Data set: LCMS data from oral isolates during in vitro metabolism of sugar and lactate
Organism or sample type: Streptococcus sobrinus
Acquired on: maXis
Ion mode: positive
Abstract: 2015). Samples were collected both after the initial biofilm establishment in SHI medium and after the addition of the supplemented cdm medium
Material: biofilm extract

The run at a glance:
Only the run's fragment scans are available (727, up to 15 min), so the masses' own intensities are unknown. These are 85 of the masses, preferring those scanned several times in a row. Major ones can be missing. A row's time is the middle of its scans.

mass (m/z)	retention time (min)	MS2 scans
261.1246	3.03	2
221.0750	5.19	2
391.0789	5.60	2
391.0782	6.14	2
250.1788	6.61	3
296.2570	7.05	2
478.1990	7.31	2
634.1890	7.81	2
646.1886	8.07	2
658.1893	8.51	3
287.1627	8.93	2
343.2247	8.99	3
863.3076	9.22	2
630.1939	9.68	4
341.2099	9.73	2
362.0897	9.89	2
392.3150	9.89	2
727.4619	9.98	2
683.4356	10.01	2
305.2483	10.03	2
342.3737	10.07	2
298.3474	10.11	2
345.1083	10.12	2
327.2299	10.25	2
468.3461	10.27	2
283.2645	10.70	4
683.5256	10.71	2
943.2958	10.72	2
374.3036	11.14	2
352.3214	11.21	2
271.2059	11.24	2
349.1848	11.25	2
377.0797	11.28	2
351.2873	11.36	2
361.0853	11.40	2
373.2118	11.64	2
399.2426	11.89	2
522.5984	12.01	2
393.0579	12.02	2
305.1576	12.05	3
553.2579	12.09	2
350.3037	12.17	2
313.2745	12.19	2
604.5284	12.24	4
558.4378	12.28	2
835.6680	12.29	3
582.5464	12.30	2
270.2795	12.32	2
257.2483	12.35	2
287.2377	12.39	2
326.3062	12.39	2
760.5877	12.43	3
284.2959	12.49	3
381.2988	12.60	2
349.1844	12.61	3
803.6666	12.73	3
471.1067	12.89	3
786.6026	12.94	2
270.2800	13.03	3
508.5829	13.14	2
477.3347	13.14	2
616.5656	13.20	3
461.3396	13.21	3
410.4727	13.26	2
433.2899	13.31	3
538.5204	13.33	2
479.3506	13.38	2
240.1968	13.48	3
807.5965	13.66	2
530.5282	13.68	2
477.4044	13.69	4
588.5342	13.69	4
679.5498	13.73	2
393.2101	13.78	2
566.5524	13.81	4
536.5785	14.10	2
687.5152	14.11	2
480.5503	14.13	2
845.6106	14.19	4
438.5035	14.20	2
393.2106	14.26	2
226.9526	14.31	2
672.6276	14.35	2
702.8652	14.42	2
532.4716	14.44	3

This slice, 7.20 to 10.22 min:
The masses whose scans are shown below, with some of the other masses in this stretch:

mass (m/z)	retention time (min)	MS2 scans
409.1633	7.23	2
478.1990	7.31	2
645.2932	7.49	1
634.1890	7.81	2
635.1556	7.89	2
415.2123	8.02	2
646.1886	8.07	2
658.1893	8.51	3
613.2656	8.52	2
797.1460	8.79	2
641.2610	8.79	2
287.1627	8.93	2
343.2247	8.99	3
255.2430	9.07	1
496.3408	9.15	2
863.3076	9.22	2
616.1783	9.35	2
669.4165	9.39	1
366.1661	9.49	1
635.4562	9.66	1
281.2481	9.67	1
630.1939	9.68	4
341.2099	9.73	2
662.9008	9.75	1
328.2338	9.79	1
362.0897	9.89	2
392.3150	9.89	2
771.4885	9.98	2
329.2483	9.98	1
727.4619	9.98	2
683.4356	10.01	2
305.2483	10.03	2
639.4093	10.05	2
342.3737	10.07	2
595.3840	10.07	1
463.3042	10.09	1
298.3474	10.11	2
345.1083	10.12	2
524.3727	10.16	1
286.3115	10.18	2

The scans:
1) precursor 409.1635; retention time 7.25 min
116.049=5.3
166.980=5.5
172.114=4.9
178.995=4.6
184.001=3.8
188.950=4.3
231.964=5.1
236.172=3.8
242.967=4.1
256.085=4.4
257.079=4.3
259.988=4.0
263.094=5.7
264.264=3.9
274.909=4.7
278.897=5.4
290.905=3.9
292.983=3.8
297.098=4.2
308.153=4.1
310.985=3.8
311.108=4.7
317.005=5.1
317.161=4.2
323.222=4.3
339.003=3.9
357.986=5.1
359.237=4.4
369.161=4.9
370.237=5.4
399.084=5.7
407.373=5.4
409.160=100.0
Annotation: Best ion formula, uncertain: C22H26NaO6+. This ion alone may not settle the call.

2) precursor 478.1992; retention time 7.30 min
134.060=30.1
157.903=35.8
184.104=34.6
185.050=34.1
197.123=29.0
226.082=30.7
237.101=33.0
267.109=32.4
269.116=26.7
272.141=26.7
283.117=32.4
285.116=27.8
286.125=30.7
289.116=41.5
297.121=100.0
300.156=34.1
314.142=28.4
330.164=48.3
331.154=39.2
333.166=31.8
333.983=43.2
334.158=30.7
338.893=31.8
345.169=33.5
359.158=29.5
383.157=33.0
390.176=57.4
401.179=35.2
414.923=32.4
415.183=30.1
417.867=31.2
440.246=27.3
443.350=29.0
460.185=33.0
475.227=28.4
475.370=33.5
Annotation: Mass differences fit H2O to 460.185. Best ion formula, uncertain: C26H28N3O6+. A better scan would help confirm this.

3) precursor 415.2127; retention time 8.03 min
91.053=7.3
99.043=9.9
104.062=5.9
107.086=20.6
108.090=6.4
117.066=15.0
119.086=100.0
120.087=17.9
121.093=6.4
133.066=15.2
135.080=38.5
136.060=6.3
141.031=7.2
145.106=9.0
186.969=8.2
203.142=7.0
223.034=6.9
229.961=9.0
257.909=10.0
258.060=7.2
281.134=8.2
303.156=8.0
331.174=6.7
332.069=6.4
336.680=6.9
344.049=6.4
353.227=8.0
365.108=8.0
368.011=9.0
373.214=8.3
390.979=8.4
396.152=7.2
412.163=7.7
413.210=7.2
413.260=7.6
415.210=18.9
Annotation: Peaks explained: 281.134 C22H17+, 135.080 C9H11O+, 133.066 C9H9O+, 119.086 C9H11+, 107.086 C8H11+, 99.043 C5H7O2+. Ion C24H31O6+, likely [M+H]+ of C24H30O6; structure open.
Structure candidates, most likely first: Dimethyldibenzylidene sorbitol, Cc1ccc(C2OC3COC(c4ccc(C)c(C)c4)OC3C(C(O)CO)O2)cc1C as [M+H]+, p=0.08; COCC(Cc1ccc(OC)c(OC)c1)C(COC)Cc1cc(OC)c2c(c1)OCO2 as [M+H-H2O]+, p=0.07; CCc1ccc(C2OC3COC(c4ccc(CC)cc4)OC3C(C(O)CO)O2)cc1 as [M+H]+, p=0.04; none of these, p=0.81

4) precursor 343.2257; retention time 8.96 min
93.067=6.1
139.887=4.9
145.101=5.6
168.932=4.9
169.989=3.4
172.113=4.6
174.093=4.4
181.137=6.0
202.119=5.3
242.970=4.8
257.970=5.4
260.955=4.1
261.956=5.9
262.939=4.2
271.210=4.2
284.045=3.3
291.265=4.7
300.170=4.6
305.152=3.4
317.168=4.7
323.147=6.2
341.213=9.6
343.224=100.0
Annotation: Best ion formula, uncertain: C20H32NaO3+. This ion alone may not settle the call.

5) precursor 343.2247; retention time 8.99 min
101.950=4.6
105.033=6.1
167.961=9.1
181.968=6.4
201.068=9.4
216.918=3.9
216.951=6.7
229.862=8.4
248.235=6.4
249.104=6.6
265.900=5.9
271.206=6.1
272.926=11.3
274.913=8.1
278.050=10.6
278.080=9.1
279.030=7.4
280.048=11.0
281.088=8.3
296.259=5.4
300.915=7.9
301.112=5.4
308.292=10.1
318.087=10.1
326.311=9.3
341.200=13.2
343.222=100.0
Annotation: Best ion formula, uncertain: C20H32NaO3+. This ion alone may not settle the call.

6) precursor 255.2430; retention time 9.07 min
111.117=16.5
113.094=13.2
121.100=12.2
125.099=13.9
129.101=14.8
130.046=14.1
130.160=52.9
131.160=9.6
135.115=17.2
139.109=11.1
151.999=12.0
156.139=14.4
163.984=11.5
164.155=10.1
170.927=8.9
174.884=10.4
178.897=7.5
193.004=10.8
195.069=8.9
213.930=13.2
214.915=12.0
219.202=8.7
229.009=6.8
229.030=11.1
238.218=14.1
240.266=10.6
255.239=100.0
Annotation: By mass alone: 130.160 C8H20N+, 111.117 C8H15+.

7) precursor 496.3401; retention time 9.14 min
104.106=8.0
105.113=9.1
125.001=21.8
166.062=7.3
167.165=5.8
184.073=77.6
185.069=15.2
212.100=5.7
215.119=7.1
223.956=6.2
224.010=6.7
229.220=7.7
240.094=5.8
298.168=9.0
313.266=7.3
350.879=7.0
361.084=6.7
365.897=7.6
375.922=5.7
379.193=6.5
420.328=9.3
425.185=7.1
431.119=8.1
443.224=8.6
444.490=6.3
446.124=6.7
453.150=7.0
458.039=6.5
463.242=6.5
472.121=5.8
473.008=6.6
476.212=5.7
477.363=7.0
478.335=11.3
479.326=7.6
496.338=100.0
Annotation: Lipid: LPC 16:0 (C24H50NO7P, [M+H]+).

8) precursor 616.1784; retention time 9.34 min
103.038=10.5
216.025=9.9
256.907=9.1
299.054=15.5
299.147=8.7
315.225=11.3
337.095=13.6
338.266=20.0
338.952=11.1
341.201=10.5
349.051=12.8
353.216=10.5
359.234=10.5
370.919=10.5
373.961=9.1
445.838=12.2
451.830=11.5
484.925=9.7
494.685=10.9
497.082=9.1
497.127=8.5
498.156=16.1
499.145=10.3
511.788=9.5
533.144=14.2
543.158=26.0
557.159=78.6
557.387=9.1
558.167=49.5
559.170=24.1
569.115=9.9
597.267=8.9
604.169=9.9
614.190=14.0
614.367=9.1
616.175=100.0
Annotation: By mass alone: 103.038 C4H7O3+.

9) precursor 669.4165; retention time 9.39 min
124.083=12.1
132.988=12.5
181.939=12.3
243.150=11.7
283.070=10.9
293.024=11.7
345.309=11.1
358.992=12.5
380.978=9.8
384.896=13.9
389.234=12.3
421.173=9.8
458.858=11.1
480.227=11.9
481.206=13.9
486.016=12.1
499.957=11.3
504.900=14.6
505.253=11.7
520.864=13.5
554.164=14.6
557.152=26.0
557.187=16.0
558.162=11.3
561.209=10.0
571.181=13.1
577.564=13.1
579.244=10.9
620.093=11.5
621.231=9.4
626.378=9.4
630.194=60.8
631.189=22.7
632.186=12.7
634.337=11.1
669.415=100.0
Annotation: Mass differences fit C12H20O10 to 345.309.

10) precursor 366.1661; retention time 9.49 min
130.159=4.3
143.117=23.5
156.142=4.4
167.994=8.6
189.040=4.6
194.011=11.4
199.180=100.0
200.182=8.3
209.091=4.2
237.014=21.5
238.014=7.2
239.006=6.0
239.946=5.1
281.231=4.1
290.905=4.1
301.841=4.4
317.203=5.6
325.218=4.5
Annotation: Ion C18H28N3OS2+, likely [M+H]+ of C18H27N3OS2; structure open. Class: Benzothiazoles.

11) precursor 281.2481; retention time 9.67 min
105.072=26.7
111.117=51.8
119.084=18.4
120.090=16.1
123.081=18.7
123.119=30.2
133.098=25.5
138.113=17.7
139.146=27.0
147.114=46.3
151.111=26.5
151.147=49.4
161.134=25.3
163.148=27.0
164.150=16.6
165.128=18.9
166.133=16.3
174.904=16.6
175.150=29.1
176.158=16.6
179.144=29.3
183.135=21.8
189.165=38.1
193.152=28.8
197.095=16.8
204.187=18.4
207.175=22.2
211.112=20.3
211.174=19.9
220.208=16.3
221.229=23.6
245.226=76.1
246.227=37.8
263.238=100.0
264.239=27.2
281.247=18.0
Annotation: The ion is C18H33O2+.

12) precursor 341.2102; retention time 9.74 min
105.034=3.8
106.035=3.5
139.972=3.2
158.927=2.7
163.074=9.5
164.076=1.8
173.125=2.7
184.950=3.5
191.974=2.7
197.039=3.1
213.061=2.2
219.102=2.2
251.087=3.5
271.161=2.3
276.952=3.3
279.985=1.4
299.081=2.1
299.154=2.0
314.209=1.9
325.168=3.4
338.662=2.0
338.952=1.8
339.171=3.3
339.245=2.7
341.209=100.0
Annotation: Best ion formula, uncertain: C22H29O3+. A better scan would help confirm this.

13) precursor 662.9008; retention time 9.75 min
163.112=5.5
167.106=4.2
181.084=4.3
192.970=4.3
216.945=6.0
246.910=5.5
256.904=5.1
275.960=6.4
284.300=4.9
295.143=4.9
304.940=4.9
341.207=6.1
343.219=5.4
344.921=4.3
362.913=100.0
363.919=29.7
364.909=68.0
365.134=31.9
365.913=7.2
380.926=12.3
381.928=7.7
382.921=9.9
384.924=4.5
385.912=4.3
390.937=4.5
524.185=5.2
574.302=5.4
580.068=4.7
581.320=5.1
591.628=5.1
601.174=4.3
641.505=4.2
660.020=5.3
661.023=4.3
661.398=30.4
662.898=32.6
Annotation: Likely inorganic or metal-containing ion.

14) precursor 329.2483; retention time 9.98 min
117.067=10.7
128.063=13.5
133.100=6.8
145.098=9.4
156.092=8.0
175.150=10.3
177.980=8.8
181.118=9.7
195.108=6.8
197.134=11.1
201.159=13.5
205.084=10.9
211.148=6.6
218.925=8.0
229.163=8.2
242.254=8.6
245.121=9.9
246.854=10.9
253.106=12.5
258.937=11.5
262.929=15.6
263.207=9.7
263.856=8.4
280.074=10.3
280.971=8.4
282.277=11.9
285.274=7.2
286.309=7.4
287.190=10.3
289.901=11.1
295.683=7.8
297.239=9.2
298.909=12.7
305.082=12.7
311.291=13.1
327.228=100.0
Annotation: Best ion formula, uncertain: C22H33O2+. Much of the strong signal is not assigned to this ion.

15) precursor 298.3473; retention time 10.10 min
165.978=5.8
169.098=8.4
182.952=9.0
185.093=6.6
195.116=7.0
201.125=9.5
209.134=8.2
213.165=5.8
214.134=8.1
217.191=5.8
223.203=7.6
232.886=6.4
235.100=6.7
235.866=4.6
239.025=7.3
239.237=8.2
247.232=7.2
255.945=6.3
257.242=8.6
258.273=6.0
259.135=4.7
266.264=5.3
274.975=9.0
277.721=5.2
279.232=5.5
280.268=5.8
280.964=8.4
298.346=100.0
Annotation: Best ion formula, uncertain: C20H44N+.

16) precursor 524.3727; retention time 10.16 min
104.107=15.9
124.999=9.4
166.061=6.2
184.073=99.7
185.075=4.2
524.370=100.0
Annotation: Assigned ions: 166.061 C5H13NO3P+, 124.999 C2H6O4P+, 104.107 C5H14NO+. Lipid: LPC 18:0 (C26H54NO7P, [M+H]+).

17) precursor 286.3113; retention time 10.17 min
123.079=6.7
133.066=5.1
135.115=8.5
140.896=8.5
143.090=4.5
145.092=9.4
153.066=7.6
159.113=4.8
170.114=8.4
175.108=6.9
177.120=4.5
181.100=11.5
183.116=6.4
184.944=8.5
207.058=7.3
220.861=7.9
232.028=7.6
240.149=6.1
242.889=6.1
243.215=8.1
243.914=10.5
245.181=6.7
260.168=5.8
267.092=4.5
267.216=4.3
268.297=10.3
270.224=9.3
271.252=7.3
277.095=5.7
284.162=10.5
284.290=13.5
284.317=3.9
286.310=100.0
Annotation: Mass differences fit H2O to 268.297. Best ion formula, uncertain: C18H40NO+. A better scan would help confirm this.

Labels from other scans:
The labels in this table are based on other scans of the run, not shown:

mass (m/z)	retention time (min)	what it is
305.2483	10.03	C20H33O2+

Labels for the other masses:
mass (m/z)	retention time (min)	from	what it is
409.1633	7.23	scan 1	tentatively C22H26NaO6+
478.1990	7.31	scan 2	tentatively C26H28N3O6+
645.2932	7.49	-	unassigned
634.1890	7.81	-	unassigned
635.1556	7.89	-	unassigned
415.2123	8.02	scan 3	probably C24H30O6 [M+H]+
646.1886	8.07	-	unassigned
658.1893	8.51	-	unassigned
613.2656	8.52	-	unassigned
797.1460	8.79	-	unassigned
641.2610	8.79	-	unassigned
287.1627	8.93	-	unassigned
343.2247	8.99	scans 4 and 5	tentatively C20H32NaO3+
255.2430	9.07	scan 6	unassigned
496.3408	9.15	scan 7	LPC 16:0, C24H50NO7P [M+H]+
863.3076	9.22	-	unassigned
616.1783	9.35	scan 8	unassigned
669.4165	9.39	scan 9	unassigned
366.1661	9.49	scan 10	probably C18H27N3OS2 [M+H]+
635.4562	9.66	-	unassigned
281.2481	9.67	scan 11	C18H33O2+
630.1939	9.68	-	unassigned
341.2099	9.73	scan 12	tentatively C22H29O3+
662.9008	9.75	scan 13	probably an inorganic or metal-containing ion
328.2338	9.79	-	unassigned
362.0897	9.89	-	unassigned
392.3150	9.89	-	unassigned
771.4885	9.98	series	likely a PEG-type polymer or detergent, one of a series with steps of C2H4O
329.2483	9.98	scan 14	tentatively C22H33O2+ (the spectrum may be mixed)
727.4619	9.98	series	likely a PEG-type polymer or detergent, one of a series with steps of C2H4O
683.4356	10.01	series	likely a PEG-type polymer or detergent, one of a series with steps of C2H4O
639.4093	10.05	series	likely a PEG-type polymer or detergent, one of a series with steps of C2H4O
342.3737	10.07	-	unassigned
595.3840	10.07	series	likely a PEG-type polymer or detergent, one of a series with steps of C2H4O
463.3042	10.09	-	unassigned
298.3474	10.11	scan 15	tentatively C20H44N+
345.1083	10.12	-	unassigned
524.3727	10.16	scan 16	LPC 18:0, C26H54NO7P [M+H]+
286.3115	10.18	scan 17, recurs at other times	tentatively C18H40NO+ (perhaps background, or a peak's tail)